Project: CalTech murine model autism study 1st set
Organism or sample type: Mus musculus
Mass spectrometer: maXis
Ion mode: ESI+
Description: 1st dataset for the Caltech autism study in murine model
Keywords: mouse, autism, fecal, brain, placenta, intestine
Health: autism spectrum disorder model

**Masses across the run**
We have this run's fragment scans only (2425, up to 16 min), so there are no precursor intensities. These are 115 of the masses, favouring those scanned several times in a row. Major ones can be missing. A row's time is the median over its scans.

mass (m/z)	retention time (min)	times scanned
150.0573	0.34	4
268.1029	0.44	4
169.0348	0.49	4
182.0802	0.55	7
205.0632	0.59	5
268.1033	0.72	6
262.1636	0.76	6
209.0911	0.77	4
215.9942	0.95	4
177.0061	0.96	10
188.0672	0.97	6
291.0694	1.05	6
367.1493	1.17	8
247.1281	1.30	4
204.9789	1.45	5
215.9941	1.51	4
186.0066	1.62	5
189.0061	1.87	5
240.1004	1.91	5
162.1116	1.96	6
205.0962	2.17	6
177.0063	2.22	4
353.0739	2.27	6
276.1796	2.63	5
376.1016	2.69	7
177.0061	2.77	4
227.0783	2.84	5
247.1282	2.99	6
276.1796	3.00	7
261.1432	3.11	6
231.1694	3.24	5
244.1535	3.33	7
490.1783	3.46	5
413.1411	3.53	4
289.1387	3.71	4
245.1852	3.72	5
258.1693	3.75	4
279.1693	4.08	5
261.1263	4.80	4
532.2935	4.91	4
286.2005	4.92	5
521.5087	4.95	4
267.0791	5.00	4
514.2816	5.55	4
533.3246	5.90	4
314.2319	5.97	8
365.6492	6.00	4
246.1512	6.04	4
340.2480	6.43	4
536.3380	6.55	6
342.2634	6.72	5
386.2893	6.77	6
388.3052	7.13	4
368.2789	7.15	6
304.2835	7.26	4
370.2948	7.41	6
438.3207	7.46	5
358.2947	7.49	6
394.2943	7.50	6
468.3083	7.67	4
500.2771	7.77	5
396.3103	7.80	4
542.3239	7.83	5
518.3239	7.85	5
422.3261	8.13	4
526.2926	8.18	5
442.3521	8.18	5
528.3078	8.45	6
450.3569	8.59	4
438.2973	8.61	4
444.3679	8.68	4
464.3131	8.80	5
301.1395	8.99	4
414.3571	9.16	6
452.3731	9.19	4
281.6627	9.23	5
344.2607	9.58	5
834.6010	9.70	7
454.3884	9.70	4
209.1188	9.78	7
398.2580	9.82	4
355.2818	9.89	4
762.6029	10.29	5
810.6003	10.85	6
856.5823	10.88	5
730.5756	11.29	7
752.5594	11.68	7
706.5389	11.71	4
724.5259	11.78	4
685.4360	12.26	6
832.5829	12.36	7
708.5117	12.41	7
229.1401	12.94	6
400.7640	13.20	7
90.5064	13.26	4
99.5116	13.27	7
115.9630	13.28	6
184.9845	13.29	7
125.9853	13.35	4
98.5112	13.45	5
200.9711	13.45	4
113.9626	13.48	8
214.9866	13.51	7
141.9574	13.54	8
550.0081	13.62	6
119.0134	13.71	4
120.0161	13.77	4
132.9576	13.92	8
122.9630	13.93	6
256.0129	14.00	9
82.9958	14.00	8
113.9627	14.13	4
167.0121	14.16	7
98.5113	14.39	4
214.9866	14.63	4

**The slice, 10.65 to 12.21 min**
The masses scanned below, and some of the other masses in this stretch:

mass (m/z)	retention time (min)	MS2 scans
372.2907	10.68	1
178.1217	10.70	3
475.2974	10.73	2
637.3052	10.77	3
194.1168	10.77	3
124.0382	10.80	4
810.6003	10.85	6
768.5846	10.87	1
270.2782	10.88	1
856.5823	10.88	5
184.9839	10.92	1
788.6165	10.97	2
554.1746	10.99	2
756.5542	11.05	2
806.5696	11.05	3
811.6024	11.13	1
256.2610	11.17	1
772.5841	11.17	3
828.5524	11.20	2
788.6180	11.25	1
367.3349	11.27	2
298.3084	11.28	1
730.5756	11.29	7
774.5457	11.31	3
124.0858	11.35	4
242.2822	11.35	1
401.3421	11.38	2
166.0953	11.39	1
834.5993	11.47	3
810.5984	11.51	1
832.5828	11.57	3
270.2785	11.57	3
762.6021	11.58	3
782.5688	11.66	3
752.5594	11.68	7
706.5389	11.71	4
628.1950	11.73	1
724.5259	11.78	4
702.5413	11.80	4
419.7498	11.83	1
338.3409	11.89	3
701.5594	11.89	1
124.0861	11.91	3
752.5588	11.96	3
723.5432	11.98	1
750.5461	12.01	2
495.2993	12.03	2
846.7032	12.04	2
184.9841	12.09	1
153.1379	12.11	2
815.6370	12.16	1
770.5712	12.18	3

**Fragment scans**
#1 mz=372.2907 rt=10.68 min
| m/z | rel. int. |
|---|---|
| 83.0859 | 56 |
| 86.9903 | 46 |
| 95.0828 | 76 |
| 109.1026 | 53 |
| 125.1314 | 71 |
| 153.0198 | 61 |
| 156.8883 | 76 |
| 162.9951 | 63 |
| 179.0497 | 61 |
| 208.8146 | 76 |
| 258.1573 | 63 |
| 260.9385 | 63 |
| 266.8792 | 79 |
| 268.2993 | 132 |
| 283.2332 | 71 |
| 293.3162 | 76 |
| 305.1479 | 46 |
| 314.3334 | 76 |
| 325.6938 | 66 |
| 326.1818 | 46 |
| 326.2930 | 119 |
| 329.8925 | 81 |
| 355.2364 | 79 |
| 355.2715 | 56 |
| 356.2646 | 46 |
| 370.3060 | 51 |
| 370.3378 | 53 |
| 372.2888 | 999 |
Fragments with one fitting formula: 125.1314 C9H17+, 83.0859 C6H11+.

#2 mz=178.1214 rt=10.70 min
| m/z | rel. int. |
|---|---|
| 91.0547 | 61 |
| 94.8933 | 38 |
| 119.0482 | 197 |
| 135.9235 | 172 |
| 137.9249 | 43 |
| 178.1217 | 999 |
Ion formula C11H16NO+; adduct and structure open. Confidence 0.91.
Annotated peaks:
178.1217: precursor
119.0482: C8H7O+
91.0547: C7H7+

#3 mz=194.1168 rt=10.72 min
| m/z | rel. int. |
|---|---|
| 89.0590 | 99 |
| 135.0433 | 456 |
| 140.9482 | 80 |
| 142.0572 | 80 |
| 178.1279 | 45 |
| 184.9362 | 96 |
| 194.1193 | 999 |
Candidate ion formulas, none certain: C11H16NO2+, score 0.14. Mass differences fit C3H9N to 135.0433. Fragments with one fitting formula: 89.0590 C4H9O2+. Commonly read as 89.0590 (polyethylene glycol unit), though other structures fit.

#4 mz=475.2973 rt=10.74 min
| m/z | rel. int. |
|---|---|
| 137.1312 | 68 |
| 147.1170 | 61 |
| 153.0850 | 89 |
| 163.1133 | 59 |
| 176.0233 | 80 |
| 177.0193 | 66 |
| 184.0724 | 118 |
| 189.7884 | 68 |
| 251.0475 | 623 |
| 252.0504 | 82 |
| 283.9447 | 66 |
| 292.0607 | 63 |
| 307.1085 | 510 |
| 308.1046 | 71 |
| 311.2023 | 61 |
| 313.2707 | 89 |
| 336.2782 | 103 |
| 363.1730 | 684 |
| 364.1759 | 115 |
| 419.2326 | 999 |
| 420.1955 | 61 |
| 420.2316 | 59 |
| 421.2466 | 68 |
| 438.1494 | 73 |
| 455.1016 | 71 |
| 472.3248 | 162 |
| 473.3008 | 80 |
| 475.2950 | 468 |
Best ion formula, uncertain: C28H44O4P+. Confidence 0.57.
Possible structures for C28H43O4P [M+H]+ (probability):
7% CC(C)(C)CC(C)(C)c1ccc(OP(=O)(O)Oc2ccc(C(C)(C)CC(C)(C)C)cc2)cc1
5% bis(2,4-ditert-butylphenyl) hydrogen phosphate, CC(C)(C)c1ccc(OP(=O)(O)Oc2ccc(C(C)(C)C)cc2C(C)(C)C)c(C(C)(C)C)c1
88% none of these
Annotated peaks:
475.2950: precursor
421.2466: C24H38O4P+
419.2326: C24H36O4P+
363.1730: C20H28O4P+
307.1085: C16H20O4P+
147.1170: C11H15+
137.1312: C10H17+

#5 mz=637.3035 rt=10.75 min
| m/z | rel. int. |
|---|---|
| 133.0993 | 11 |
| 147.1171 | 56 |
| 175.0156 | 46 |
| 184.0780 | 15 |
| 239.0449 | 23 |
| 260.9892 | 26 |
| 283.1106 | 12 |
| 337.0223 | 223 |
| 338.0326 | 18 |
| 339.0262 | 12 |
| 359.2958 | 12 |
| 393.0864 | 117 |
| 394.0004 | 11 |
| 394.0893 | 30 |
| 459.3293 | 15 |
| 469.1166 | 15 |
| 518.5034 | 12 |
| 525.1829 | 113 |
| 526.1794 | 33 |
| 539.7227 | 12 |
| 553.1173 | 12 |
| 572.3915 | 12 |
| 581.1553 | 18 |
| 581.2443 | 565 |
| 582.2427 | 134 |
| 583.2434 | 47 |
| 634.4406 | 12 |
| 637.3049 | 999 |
Best ion formula, uncertain: C33H51O8P2+. Confidence 0.58.
Possible structures for C33H50O8P2 [M+H]+ (probability):
40% CC(C)(C)c1ccc(OP2(=O)OCC3(CO2)COP(=O)(Oc2ccc(C(C)(C)C)cc2C(C)(C)C)OC3)c(C(C)(C)C)c1
60% none of these
Annotated peaks:
637.3049: precursor
581.2443: C29H43O8P2+
393.0864: C15H23O8P2+
260.9892: C5H11O8P2+
147.1171: C11H15+

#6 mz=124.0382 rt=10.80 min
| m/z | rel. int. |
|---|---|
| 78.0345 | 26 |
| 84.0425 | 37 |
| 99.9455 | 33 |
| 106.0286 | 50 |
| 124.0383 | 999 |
Best ion formula, uncertain: C6H6NO2+. Confidence 0.54.
Possible structures for C6H5NO2 [M+H]+ (probability):
48% Picolinic acid, O=C(O)c1ccccn1
52% none of these
Annotated peaks:
124.0383: precursor
106.0286: C6H4NO+
78.0345: C5H4N+

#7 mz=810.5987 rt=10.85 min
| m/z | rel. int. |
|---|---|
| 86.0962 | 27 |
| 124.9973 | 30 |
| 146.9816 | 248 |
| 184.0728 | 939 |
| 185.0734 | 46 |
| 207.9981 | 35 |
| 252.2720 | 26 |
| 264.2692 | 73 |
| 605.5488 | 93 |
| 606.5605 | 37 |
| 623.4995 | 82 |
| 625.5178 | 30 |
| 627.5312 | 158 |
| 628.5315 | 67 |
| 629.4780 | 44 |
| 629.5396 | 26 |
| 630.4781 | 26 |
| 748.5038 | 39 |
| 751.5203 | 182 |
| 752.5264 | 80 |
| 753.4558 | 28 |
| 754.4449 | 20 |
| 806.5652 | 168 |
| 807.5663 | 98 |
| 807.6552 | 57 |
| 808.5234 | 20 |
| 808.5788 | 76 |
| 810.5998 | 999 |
Best ion formula, uncertain: C46H85NO8P+. Confidence 0.65.
Annotated peaks:
810.5998: precursor
751.5203: C43H76O8P+
627.5312: C41H71O4+
623.4995: C34H72O7P+
605.5488: C39H73O4+
264.2692: C18H34N+
184.0728: C5H15NO4P+

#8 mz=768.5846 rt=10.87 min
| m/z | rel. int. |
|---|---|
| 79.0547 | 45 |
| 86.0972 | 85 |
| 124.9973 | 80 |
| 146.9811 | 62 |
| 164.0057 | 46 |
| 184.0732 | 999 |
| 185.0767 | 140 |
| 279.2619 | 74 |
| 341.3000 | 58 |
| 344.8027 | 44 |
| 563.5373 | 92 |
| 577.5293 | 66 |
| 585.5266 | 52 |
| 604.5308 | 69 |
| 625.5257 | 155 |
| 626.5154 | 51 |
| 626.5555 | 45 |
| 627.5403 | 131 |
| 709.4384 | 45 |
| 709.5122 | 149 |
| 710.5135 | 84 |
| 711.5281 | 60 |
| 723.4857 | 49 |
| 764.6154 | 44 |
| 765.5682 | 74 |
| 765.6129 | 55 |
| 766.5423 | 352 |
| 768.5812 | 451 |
C44H83NO7P+; most likely C44H82NO7P as [M+H]+. No structure assigned. Confidence 0.81. Likely class: Glycerophospholipids.
Annotated peaks:
768.5812: precursor
711.5281: C41H76O7P+
710.5135: C40H73NO7P+
709.5122: C41H74O7P+
626.5555: C38H77NO3P+
625.5257: C38H74O4P+
563.5373: C37H71O3+
341.3000: C21H41O3+
86.0972: C5H12N+
79.0547: C6H7+

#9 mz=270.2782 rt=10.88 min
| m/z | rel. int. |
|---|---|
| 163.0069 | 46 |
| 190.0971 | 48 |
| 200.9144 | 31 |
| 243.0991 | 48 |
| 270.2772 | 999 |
Best ion formula, uncertain: C17H36NO+. A better scan would help confirm this.

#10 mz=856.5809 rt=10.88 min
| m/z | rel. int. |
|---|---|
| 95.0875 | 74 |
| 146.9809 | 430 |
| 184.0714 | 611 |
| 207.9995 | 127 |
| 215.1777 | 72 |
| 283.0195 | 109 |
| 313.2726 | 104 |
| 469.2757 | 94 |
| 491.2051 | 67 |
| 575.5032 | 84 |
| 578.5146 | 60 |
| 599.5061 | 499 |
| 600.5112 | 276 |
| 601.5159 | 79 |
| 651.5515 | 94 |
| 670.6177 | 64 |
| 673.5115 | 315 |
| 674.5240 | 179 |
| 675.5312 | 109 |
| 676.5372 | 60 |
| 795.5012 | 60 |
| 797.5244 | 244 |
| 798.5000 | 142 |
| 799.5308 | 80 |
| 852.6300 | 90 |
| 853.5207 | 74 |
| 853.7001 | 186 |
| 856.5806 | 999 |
Tentatively the lipid PC 42:8;O (C50H84NO9P, [M+H-H2O]+). Confidence 0.58.
Annotated peaks:
856.5806: precursor
798.5000: C46H73NO8P+
575.5032: C37H67O4+
313.2726: C19H37O3+
215.1777: C16H23+
207.9995: C5H7NO6P+
184.0714: C5H15NO4P+

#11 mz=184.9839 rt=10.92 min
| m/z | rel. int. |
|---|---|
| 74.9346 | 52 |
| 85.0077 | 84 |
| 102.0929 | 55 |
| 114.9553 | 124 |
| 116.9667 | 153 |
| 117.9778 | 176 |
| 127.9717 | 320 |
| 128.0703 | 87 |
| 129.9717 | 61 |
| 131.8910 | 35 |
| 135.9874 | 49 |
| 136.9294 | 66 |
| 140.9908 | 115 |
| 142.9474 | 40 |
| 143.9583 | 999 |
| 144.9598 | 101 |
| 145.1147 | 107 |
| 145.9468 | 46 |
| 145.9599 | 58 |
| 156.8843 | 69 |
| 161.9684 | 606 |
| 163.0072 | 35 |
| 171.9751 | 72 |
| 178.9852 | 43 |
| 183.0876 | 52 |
Likely inorganic or metal-containing ion. Confidence 0.80.

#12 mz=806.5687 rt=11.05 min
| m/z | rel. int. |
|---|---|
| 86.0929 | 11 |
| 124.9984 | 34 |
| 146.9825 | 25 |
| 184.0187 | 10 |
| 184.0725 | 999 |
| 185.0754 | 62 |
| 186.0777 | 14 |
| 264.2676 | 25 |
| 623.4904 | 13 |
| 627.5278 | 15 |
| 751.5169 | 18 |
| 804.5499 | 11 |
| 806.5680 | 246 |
C46H81NO8P+; most likely C46H80NO8P as [M+H]+. No structure assigned. Confidence 0.94.
Annotated peaks:
806.5680: precursor
184.0725: C5H15NO4P+

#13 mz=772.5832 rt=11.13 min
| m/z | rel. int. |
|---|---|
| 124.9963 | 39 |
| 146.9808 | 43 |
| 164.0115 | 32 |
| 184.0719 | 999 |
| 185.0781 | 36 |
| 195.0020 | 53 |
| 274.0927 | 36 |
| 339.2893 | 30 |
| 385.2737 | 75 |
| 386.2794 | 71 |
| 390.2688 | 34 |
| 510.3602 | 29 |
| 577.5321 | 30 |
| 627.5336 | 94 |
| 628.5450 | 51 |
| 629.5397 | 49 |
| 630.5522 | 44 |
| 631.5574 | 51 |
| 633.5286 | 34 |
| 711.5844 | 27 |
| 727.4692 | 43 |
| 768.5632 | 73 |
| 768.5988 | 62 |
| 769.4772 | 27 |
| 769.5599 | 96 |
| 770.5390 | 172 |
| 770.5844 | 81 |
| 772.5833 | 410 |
Ion formula C43H83NO8P+; adduct and structure open. Confidence 0.96. Likely class: Glycerophospholipids.
Annotated peaks:
772.5833: precursor
630.5522: C37H77NO4P+
627.5336: C41H71O4+
385.2737: C25H37O3+
184.0719: C5H15NO4P+

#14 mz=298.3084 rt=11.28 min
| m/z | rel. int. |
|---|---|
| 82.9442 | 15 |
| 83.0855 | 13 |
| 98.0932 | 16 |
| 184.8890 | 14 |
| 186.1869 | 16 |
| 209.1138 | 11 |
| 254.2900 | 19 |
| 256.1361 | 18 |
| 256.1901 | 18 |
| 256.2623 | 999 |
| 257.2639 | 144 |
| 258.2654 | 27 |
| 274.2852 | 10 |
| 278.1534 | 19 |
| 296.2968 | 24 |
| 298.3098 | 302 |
C19H40NO+; most likely C19H39NO as [M+H]+. No structure assigned. A better scan would help confirm this. Confidence 0.92.
Annotated peaks:
298.3098: precursor
256.2623: C16H34NO+

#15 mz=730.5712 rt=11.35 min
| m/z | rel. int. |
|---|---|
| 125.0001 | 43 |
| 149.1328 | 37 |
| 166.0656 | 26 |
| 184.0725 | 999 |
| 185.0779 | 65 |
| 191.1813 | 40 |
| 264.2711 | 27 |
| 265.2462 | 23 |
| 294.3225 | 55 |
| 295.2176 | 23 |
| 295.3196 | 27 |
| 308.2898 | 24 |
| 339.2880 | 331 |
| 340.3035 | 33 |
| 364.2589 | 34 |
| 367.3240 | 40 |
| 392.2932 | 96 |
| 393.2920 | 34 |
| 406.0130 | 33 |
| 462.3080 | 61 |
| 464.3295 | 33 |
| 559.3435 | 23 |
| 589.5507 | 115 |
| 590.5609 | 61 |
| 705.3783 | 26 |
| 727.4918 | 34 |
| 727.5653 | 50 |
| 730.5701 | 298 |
Ion formula C41H81NO7P+; adduct and structure open. Confidence 0.91. Likely class: Glycerophospholipids.
Annotated peaks:
730.5701: precursor
590.5609: C35H77NO3P+
589.5507: C39H73O3+
339.2880: C21H39O3+
184.0725: C5H15NO4P+
125.0001: C2H6O4P+

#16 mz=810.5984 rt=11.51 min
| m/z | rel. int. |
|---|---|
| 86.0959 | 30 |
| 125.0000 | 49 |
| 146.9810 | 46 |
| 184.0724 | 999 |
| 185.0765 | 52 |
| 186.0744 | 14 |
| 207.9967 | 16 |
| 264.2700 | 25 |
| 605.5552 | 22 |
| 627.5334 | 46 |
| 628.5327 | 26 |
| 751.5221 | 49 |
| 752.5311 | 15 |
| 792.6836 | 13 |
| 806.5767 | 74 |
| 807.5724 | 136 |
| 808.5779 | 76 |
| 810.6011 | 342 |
C46H85NO8P+; most likely C46H84NO8P as [M+H]+. No structure assigned. Confidence 0.97. Likely class: Glycerophospholipids.
Annotated peaks:
810.6011: precursor
751.5221: C43H76O8P+
627.5334: C41H71O4+
184.0724: C5H15NO4P+
125.0000: C2H6O4P+

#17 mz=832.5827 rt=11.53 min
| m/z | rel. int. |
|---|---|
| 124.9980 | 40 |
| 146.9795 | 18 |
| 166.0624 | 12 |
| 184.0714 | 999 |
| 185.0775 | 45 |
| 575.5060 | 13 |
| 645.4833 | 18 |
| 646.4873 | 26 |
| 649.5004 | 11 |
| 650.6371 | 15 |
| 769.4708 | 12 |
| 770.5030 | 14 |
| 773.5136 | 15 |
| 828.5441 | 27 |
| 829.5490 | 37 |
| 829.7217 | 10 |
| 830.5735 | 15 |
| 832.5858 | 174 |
Elutes with scan 16, and the two masses fit one molecule, C46H84NO8P, as [M+H]+ there and [M+Na]+ here. That would make the ion C46H84NNaO8P+.

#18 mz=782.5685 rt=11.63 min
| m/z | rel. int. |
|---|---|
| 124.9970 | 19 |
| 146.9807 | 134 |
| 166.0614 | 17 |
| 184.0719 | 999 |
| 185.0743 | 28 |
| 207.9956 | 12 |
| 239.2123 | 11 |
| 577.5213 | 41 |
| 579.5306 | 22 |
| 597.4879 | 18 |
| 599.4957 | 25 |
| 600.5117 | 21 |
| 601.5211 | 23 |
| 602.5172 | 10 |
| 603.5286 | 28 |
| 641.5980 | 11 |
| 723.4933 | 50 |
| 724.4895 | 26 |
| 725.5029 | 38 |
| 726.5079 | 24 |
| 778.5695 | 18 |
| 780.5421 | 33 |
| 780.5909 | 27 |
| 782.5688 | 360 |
C42H82NO8P, [M+Na]+: PC 34:1 or an isomer (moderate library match).
Annotated peaks:
782.5688: precursor
723.4933: C39H73NaO8P+
146.9807: C2H5NaO4P+

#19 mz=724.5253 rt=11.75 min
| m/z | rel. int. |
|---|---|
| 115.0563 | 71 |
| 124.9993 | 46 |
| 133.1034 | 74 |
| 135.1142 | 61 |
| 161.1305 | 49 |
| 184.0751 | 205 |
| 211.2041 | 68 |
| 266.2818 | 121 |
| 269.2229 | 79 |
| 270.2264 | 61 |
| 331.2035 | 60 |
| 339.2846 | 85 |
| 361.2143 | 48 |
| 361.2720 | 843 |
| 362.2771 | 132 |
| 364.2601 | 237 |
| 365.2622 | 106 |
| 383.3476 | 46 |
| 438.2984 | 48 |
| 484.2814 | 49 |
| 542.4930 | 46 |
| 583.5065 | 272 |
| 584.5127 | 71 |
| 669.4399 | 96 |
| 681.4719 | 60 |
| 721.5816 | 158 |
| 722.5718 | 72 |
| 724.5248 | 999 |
Ion formula C41H75NO7P+; adduct and structure open. Confidence 0.98.
Annotated peaks:
724.5248: precursor
583.5065: C39H67O3+
542.4930: C36H64NO2+
484.2814: C25H43NO6P+
438.2984: C21H45NO6P+
383.3476: C24H47O3+
361.2720: C23H37O3+
339.2846: C21H39O3+
269.2229: C20H29+
266.2818: C18H36N+
211.2041: C14H27O+
184.0751: C12H10NO+
161.1305: C12H17+
124.9993: C2H6O4P+

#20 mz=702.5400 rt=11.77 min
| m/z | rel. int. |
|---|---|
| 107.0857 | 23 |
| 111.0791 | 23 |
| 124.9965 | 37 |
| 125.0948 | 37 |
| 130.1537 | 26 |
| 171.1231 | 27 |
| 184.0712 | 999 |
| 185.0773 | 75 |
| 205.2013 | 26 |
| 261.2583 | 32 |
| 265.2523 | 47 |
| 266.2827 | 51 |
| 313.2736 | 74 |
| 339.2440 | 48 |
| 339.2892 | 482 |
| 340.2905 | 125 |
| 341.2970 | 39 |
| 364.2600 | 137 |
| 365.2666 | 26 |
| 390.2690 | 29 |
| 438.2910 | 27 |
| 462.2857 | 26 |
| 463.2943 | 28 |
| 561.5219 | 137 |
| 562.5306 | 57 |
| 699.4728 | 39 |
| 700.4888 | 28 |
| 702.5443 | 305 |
Ion formula C39H77NO7P+; adduct and structure open. Confidence 1.00. Likely class: Glycerophospholipids.
Annotated peaks:
702.5443: precursor
562.5306: C33H73NO3P+
561.5219: C37H69O3+
339.2892: C21H39O3+
313.2736: C19H37O3+
266.2827: C18H36N+
265.2523: C18H33O+
184.0712: C5H15NO4P+

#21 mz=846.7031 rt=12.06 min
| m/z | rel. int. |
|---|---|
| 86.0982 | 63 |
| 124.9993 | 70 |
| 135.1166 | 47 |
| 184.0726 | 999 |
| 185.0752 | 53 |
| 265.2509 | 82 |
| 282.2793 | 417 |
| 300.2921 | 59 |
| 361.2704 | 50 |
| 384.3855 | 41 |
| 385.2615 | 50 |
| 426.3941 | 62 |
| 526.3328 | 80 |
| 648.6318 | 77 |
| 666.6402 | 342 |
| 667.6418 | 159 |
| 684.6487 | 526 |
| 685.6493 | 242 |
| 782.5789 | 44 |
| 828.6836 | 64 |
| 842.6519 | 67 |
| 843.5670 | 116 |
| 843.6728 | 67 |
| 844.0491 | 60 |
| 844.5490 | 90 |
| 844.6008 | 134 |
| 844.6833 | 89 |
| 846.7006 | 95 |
Formula C48H95NO10 ([M+H]+), rings plus double bonds: 2. No structure assigned.
Annotated peaks:
846.7006: precursor
828.6836: C48H94NO9+
684.6487: C42H86NO5+
666.6402: C42H84NO4+
426.3941: C26H52NO3+
361.2704: C23H37O3+
282.2793: C18H36NO+
265.2509: C18H33O+
135.1166: C10H15+

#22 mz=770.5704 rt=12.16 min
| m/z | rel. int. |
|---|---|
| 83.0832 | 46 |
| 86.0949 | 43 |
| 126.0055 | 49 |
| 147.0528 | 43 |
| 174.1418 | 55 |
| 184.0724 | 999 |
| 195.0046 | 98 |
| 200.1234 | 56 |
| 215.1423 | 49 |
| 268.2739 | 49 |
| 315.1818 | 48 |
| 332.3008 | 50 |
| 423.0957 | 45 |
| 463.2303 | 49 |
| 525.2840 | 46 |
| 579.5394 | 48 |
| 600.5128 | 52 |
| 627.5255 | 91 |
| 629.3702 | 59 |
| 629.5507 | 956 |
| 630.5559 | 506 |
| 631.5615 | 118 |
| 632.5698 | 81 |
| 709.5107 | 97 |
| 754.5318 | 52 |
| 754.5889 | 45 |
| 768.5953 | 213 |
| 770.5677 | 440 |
Ion formula C43H81NO8P+; adduct and structure open. Confidence 0.98.
Annotated peaks:
770.5677: precursor
754.5318: C42H77NO8P+
709.5107: C41H74O7P+
630.5559: C37H77NO4P+
629.5507: C41H73O4+
215.1423: C15H19O+
195.0046: C5H8O6P+
184.0724: C5H15NO4P+
86.0949: C5H12N+

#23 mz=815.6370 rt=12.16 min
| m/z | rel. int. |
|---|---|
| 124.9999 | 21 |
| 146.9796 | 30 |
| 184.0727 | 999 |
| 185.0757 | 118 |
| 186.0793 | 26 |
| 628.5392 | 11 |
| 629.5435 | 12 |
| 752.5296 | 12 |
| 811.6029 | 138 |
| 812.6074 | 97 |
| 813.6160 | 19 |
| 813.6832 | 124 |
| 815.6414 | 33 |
Probably PC 38:2, C46H88NO8P, as [M+H]+. The selected precursor is its M+1 isotope peak. Confidence 0.72.

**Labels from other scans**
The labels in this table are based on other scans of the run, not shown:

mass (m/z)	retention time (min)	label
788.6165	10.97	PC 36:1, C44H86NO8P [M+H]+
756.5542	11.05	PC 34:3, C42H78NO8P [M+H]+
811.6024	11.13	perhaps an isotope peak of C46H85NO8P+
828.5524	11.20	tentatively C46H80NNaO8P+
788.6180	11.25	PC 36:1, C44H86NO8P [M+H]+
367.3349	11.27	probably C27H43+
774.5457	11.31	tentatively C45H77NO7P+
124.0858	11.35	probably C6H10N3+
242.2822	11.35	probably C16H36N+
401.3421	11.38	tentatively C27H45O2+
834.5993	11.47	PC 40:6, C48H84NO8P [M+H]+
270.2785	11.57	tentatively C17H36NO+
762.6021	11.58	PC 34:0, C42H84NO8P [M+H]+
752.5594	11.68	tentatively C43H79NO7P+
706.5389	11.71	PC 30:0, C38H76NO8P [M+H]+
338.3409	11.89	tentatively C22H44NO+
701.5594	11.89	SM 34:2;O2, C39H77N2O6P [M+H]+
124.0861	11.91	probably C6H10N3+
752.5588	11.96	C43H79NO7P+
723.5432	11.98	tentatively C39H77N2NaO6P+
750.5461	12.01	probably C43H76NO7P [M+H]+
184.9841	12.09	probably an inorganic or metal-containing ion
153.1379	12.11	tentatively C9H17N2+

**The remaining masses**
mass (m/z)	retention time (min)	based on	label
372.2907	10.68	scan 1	unlabelled
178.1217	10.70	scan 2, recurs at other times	C11H16NO+ (perhaps background, or a peak's tail)
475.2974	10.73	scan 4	tentatively C28H44O4P+
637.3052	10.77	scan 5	tentatively C33H51O8P2+
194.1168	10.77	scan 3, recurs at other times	unlabelled (perhaps background, or a peak's tail)
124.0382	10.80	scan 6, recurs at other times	tentatively C6H6NO2+ (perhaps background, or a peak's tail)
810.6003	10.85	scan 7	tentatively C46H85NO8P+
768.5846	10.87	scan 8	probably C44H82NO7P [M+H]+
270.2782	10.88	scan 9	tentatively C17H36NO+
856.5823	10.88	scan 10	tentatively PC 42:8;O, C50H84NO9P [M+H-H2O]+
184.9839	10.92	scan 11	probably an inorganic or metal-containing ion
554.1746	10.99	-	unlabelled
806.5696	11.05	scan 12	probably C46H80NO8P [M+H]+
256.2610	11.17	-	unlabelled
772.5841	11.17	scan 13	C43H83NO8P+
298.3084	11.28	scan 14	probably C19H39NO [M+H]+
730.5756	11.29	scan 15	C41H81NO7P+
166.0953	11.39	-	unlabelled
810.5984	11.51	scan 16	probably C46H84NO8P [M+H]+
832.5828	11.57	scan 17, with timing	probably [M+Na]+ of the molecule that gives 810.5984 (C46H84NO8P)
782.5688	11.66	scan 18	tentatively PC 34:1 or an isomer, C42H82NO8P [M+Na]+
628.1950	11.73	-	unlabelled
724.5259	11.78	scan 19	C41H75NO7P+
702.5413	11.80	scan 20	C39H77NO7P+
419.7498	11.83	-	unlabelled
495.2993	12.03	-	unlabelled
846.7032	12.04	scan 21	probably C48H95NO10 [M+H]+
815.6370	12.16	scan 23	perhaps an isotope peak of C46H89NO8P+
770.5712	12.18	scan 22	C43H81NO8P+

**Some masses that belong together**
- At 11.51 min, 2 masses probably come from one molecule, C46H84NO8P: 810.5984 [M+H]+ and 832.5828 [M+Na]+.